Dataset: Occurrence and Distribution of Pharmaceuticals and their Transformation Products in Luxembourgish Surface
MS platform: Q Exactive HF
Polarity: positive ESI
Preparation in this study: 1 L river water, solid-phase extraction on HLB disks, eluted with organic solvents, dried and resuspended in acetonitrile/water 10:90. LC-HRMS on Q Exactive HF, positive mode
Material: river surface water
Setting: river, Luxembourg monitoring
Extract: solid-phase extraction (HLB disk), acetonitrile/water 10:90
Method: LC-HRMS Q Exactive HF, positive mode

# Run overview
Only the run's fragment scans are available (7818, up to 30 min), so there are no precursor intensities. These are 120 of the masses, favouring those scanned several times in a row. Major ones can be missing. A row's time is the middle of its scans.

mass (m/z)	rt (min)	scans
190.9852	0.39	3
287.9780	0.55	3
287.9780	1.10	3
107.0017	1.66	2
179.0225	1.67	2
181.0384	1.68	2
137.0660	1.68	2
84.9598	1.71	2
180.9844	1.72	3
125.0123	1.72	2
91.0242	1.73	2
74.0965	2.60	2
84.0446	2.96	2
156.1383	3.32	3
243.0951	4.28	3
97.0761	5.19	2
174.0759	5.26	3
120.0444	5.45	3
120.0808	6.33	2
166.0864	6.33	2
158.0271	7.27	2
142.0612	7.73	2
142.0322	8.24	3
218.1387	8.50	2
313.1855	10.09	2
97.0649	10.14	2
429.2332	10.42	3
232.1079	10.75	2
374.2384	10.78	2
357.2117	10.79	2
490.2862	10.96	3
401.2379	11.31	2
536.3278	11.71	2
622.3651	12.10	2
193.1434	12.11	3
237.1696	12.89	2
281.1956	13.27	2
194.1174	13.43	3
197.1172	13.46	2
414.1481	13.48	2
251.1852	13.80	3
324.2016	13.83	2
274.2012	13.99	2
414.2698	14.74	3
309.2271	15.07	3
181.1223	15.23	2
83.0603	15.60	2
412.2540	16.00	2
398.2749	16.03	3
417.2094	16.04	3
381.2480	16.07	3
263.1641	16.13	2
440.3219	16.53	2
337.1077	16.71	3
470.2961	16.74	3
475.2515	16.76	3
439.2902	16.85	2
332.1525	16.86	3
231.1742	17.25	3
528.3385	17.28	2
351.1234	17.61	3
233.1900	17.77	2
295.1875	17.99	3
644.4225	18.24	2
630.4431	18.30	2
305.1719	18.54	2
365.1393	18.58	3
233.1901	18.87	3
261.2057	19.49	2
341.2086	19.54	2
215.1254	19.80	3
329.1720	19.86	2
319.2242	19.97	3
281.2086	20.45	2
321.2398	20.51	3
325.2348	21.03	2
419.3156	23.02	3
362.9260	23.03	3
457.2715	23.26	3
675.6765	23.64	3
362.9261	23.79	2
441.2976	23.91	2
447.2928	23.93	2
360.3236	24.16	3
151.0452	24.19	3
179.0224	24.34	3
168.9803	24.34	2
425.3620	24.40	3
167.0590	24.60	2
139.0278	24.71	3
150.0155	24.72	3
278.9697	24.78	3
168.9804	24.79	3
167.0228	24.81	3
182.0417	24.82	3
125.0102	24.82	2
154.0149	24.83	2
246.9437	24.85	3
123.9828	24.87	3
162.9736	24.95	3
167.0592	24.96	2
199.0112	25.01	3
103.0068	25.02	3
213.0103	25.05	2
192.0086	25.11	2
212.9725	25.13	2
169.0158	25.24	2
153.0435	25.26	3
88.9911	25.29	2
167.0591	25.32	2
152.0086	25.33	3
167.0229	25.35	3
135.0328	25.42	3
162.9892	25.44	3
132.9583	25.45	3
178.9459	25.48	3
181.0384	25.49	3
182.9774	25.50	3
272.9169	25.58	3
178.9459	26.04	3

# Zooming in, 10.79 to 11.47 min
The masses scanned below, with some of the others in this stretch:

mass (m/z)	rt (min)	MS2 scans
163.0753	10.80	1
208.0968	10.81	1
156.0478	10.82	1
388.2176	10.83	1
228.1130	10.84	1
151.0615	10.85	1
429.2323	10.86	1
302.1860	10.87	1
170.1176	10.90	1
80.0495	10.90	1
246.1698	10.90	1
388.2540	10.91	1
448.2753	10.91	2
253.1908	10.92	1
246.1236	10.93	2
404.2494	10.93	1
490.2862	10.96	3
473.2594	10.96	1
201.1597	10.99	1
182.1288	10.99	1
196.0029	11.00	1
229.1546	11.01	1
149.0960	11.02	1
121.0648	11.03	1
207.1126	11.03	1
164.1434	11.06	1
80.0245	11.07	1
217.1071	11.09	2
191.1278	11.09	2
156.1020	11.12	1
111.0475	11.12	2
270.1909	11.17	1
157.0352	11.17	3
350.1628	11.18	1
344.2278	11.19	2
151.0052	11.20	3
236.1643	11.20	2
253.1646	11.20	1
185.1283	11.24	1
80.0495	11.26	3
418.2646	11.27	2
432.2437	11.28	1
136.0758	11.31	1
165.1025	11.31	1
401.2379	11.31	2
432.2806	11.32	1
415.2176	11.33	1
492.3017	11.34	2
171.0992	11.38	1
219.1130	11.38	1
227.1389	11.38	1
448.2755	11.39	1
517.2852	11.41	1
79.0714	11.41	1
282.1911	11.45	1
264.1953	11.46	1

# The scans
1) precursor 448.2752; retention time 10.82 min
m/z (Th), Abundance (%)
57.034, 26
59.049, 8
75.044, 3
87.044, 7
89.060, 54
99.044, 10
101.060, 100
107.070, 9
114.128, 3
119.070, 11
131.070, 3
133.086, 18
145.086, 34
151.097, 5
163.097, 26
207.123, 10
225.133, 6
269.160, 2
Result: Peaks explained: 101.060 C5H9O2+, 89.060 C4H9O2+. Ion C18H42NO11+, likely [M+NH4]+ of C18H38O11; structure open. Estimated probability 0.99.

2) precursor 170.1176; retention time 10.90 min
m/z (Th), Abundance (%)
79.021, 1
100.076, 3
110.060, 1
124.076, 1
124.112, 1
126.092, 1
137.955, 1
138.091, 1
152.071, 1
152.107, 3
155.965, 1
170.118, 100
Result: Assigned ions: 152.107 C9H14NO+, 100.076 C5H10NO+. Ion formula C9H16NO2+; adduct and structure open. Estimated probability 0.99.

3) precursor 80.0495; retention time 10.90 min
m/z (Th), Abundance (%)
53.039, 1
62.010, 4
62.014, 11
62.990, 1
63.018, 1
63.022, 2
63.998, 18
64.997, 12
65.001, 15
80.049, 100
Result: Best ion formula, uncertain: C5H6N+.

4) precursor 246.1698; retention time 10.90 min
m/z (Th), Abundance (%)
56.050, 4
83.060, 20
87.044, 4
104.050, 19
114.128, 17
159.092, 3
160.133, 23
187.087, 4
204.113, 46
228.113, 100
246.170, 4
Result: Mass differences fit C5H8O4 to 114.128. Fragments with one fitting formula: 160.133 C8H18NO2+, 114.128 C7H16N+, 83.060 C4H7N2+.

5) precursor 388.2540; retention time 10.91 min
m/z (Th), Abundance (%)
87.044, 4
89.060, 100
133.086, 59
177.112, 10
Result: Peaks explained: 177.112 C8H17O4+, 133.086 C6H13O3+, 89.060 C4H9O2+. Octaethylene glycol, OCCOCCOCCOCCOCCOCCOCCOCCO or a close isomer (C16H34O9, [M+NH4]+). Estimated probability 0.93.
Ranked candidates for C16H34O9 [M+NH4]+: Octaethylene glycol, OCCOCCOCCOCCOCCOCCOCCOCCO 0.46 | none of these 0.54

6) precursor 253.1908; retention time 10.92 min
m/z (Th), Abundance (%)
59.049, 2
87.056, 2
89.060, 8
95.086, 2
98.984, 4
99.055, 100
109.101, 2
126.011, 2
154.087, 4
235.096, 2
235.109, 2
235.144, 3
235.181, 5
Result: Assigned ions: 235.181 C14H23N2O+, 99.055 C4H7N2O+. Ion C14H25N2O2+, likely [M+H]+ of C14H24N2O2; structure open. Estimated probability 0.83.

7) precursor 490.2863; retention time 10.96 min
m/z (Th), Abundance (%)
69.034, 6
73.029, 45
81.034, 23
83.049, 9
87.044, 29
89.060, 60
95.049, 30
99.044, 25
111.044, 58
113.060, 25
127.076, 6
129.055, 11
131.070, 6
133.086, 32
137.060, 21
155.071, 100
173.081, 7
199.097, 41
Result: Peaks explained: 155.071 C8H11O3+, 89.060 C4H9O2+. Ion C20H44NO12+, likely [M+NH4]+ of C20H40O12; structure open. Estimated probability 0.94.

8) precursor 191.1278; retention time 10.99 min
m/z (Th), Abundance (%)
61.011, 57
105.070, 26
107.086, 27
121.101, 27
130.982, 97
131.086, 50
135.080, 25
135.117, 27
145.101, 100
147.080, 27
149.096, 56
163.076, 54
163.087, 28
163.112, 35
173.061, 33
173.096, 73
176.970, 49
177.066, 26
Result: Unknown.

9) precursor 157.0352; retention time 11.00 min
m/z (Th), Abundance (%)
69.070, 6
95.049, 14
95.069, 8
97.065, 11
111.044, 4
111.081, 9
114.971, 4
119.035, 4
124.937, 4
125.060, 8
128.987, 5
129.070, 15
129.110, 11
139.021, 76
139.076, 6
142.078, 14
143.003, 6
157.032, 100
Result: Best ion formula, uncertain: C4H13O2S2+. Another ion of the same compound would help confirm this.

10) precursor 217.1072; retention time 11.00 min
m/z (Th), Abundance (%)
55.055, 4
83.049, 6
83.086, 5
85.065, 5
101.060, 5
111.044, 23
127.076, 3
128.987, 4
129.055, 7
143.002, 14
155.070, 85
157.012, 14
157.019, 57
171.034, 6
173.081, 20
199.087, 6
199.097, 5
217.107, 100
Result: Ion C10H17O5+, likely [M+H]+ of C10H16O5; structure open. This scan alone may not settle the call. Estimated probability 0.76.
Ranked candidates: Lactone G (AA-DEG), O=C1CCCCC(=O)OCCOCCO1 as [M+H]+ 0.17 | bis(2-hydroxyethyl) hexanedioate, O=C(CCCCC(=O)OCCO)OCCO as [M+H-H2O]+ 0.05 | none of these 0.78

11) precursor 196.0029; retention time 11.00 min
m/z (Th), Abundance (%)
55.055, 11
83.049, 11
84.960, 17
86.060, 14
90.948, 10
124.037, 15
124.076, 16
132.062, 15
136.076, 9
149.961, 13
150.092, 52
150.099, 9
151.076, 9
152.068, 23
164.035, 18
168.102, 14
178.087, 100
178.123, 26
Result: Probably not a sample metabolite as such: iron adduct ion, FeC4H12O5+. This scan alone may not settle the call. Estimated probability 0.95.

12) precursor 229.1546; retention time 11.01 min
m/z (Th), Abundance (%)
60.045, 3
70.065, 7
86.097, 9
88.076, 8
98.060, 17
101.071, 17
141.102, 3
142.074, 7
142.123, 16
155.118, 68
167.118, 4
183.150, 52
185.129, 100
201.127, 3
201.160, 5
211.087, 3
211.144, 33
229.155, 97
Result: Best ion formula, uncertain: C11H21N2O3+. Another ion of the same compound would help confirm this. Estimated probability 0.55.

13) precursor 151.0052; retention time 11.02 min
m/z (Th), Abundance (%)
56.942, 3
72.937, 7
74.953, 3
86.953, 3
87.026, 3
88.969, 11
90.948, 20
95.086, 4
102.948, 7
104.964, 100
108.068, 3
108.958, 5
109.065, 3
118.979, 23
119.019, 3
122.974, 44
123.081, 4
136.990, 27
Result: Reads as inorganic or metal-containing ion. Estimated probability 0.80.

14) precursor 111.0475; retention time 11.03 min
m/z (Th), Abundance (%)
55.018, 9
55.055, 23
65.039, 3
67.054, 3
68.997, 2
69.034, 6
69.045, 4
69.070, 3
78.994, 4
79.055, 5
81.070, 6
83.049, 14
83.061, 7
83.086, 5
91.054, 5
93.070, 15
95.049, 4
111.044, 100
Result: Unknown.

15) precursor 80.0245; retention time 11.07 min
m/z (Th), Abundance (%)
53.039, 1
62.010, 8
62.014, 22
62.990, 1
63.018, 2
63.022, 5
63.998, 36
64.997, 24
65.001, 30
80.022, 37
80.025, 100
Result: Ion formula C2H7OS+; adduct and structure open. The selected precursor is its M+1 isotope peak.

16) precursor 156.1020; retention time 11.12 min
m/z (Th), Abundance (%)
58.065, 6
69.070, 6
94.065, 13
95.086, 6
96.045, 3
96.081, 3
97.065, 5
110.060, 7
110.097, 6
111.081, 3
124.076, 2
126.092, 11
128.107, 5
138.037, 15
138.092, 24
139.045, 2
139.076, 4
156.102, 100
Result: Ion formula C8H14NO2+; adduct and structure open. Estimated probability 0.99.

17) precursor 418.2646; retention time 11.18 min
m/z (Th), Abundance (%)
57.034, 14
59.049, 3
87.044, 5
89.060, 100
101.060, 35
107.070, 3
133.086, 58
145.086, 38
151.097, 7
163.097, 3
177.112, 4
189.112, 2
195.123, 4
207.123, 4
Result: Fragments: 133.086 C6H13O3+, 89.060 C4H9O2+. Ion C17H40NO10+, likely [M+NH4]+ of C17H36O10; structure open. Estimated probability 0.98. Class: Glycerolipids.
Ranked candidates for C17H36O10 [M+NH4]+: OCCOCCOCCOCCOCCOCC(O)COCCOCCO (in silico) 0.08 | OCCOCCOCCOCCOCC(O)COCCOCCOCCO (in silico) 0.07 | none of these 0.85

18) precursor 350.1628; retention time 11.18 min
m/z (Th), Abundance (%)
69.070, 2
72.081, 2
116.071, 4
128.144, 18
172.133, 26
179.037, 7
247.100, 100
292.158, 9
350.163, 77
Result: Peaks explained: 247.100 C14H16ClN2+, 172.133 C9H18NO2+. Ion C18H25ClN3O2+, likely [M+H]+ of C18H24ClN3O2; structure open. Estimated probability 0.99.
Ranked candidates for C18H24ClN3O2 [M+H]+: CCN(CCCC(C)Nc1ccnc2cc(Cl)ccc12)CC(=O)O (in silico) 0.19 | none of these 0.81

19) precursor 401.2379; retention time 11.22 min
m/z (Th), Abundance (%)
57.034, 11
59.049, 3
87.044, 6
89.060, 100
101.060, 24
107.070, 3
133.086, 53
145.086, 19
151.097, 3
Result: Comes out with scan 17, and together they fit one molecule, C17H36O10, as [M+NH4]+ there and [M+H]+ here. So this ion is probably C17H37O10+.
Ranked candidates for C17H36O10 [M+H]+: OCCOCCOCCOCCOCC(O)COCCOCCOCCO (in silico) 0.08 | OCCOCCOCCOCCOCC(CO)OCCOCCOCCO (in silico) 0.03 | none of these 0.89

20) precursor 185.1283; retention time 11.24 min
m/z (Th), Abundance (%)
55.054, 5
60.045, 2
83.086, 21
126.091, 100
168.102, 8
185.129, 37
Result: Peaks explained: 168.102 C9H14NO2+, 126.091 C7H12NO+, 83.086 C6H11+. Ion formula C9H17N2O2+; adduct and structure open. Estimated probability 0.94.

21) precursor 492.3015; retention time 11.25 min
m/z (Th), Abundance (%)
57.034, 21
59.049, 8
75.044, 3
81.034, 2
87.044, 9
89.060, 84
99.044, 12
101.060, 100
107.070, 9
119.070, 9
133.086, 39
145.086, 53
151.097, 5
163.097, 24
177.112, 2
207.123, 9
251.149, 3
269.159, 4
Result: Peaks explained: 145.086 C7H13O3+, 133.086 C6H13O3+, 101.060 C5H9O2+, 89.060 C4H9O2+. Ion C20H46NO12+, likely [M+NH4]+ of C20H42O12; structure open. Estimated probability 0.99.
Ranked candidates for C20H42O12 [M+NH4]+: OCCOCCOCCOCC(O)COCCOCC(O)COCCOCCOCCO (in silico) 0.14 | none of these 0.86

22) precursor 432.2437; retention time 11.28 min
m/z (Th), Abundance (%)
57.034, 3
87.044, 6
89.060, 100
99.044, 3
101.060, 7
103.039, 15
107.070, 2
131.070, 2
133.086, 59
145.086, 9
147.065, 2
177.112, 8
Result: Ion C17H38NO11+, likely [M+NH4]+ of C17H34O11; structure open. Estimated probability 0.96.

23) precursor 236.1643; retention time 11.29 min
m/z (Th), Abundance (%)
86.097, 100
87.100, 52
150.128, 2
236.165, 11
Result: Ion C14H22NO2+, likely [M+H]+ of C14H21NO2; structure open. Estimated probability 0.95.
Ranked candidates for C14H21NO2 [M+H]+: 3-(diethylamino)-1-(4-methoxyphenyl)propan-1-one, CCN(CC)CCC(=O)c1ccc(OC)cc1 0.17 | none of these 0.83

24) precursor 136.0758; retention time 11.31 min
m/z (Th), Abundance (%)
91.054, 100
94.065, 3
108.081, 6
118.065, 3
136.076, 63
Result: Assigned ions: 108.081 C7H10N+, 91.054 C7H7+. Ion formula C8H10NO+; adduct and structure open. Estimated probability 1.00.

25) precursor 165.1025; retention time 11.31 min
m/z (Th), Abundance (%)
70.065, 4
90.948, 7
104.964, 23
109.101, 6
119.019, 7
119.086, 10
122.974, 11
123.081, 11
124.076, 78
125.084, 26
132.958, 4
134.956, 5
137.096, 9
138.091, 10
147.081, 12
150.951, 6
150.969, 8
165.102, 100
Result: Fragments: 138.091 C8H12NO+, 124.076 C7H10NO+, 123.081 C8H11O+, 109.101 C8H13+. Ion formula C9H13N2O+; adduct and structure open. Estimated probability 0.99.

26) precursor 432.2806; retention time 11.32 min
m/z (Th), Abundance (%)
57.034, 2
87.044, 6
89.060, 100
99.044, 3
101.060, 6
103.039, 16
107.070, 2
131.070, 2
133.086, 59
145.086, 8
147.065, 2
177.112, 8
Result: Assigned ions: 133.086 C6H13O3+, 89.060 C4H9O2+. Nonaethylene glycol, OCCOCCOCCOCCOCCOCCOCCOCCOCCO or a close isomer (C18H38O10, [M+NH4]+). Estimated probability 0.91.
Ranked candidates for C18H38O10 [M+NH4]+: Nonaethylene glycol, OCCOCCOCCOCCOCCOCCOCCOCCOCCO 0.42 | none of these 0.58

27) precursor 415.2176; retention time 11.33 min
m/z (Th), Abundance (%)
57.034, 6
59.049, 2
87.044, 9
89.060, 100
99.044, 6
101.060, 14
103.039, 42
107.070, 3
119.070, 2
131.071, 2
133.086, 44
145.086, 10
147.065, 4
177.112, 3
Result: Appears at about the same time as scan 22, and the two masses fit one molecule, C17H34O11, as [M+NH4]+ there and [M+H]+ here. That would make the ion C17H35O11+.

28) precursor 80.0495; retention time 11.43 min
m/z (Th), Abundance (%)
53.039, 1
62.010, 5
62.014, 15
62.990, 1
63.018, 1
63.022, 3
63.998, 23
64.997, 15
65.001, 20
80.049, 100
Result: Best ion formula, uncertain: C5H6N+.

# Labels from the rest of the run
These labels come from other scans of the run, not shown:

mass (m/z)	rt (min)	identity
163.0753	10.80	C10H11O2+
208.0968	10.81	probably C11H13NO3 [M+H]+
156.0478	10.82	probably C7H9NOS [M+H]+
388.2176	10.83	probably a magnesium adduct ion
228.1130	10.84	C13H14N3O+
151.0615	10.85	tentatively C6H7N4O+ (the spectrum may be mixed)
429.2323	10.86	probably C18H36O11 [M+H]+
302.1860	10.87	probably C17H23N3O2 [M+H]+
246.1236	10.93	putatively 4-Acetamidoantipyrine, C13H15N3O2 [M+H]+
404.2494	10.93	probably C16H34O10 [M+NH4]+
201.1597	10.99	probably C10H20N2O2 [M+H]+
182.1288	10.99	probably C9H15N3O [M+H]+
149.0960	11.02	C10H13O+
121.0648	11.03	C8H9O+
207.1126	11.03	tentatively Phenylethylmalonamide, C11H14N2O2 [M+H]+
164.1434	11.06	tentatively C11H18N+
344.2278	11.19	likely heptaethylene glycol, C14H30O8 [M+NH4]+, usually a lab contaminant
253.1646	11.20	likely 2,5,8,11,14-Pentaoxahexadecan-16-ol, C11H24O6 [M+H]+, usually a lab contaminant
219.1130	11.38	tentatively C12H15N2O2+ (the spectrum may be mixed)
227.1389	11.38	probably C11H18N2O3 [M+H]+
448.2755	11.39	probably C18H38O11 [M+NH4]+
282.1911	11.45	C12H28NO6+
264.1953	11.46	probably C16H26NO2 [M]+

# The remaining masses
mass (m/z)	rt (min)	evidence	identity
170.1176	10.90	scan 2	C9H16NO2+
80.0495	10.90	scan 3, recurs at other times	tentatively C5H6N+ (perhaps background, or a peak's tail)
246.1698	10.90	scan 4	not assigned
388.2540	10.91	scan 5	Octaethylene glycol or an isomer, C16H34O9 [M+NH4]+, usually a lab contaminant
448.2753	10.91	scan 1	probably C18H38O11 [M+NH4]+
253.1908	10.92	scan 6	probably C14H24N2O2 [M+H]+
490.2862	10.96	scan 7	probably C20H40O12 [M+NH4]+
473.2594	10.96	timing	probably [M+H]+ of the molecule that gives 490.2862 (C20H40O12)
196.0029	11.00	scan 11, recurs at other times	probably an iron adduct ion (perhaps background, or a peak's tail)
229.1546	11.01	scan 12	tentatively C11H21N2O3+
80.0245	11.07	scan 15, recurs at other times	perhaps an isotope peak of C2H7OS+ (perhaps background, or a peak's tail)
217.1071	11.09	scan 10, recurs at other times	probably C10H16O5 [M+H]+ (perhaps background, or a peak's tail)
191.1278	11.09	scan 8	not assigned
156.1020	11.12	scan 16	C8H14NO2+
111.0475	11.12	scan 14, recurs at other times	not assigned (perhaps background, or a peak's tail)
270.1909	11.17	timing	probably [M+NH4]+ of the molecule that gives 253.1646 (likely 2,5,8,11,14-Pentaoxahexadecan-16-ol), usually a lab contaminant
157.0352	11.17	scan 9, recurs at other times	tentatively C4H13O2S2+ (perhaps background, or a peak's tail)
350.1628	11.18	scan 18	probably C18H24ClN3O2 [M+H]+
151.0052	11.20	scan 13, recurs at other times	probably an inorganic or metal-containing ion (perhaps background, or a peak's tail)
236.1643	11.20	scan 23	probably C14H21NO2 [M+H]+
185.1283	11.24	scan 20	C9H17N2O2+
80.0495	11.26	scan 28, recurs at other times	tentatively C5H6N+ (perhaps background, or a peak's tail)
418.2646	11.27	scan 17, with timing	probably [M+NH4]+ of the molecule that gives 401.2379 (C17H36O10), in a PEG-type series, so probably a contaminant
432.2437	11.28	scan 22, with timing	probably [M+NH4]+ of the molecule that gives 415.2176 (C17H34O11)
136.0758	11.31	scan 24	C8H10NO+
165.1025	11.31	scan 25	C9H13N2O+
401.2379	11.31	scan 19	probably C17H36O10 [M+H]+, in a PEG-type series, so probably a contaminant
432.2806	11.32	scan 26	Nonaethylene glycol or an isomer, C18H38O10 [M+NH4]+, usually a lab contaminant
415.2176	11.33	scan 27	probably C17H34O11 [M+H]+
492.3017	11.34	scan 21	probably C20H42O12 [M+NH4]+
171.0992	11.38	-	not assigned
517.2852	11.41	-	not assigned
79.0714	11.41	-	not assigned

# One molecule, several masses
- At 10.96 min, 2 masses probably come from one molecule, C20H40O12: 490.2862 [M+NH4]+ and 473.2594 [M+H]+.
- At 11.20 min, 2 masses probably come from one molecule, likely 2,5,8,11,14-Pentaoxahexadecan-16-ol (C11H24O6), usually a lab contaminant: 253.1646 [M+H]+ and 270.1909 [M+NH4]+.
- At 11.31 min, 2 masses probably come from one molecule, C17H36O10, in a PEG-type series, so probably a contaminant: 401.2379 [M+H]+ and 418.2646 [M+NH4]+.
- At 11.33 min, 2 masses probably come from one molecule, C17H34O11: 415.2176 [M+H]+ and 432.2437 [M+NH4]+.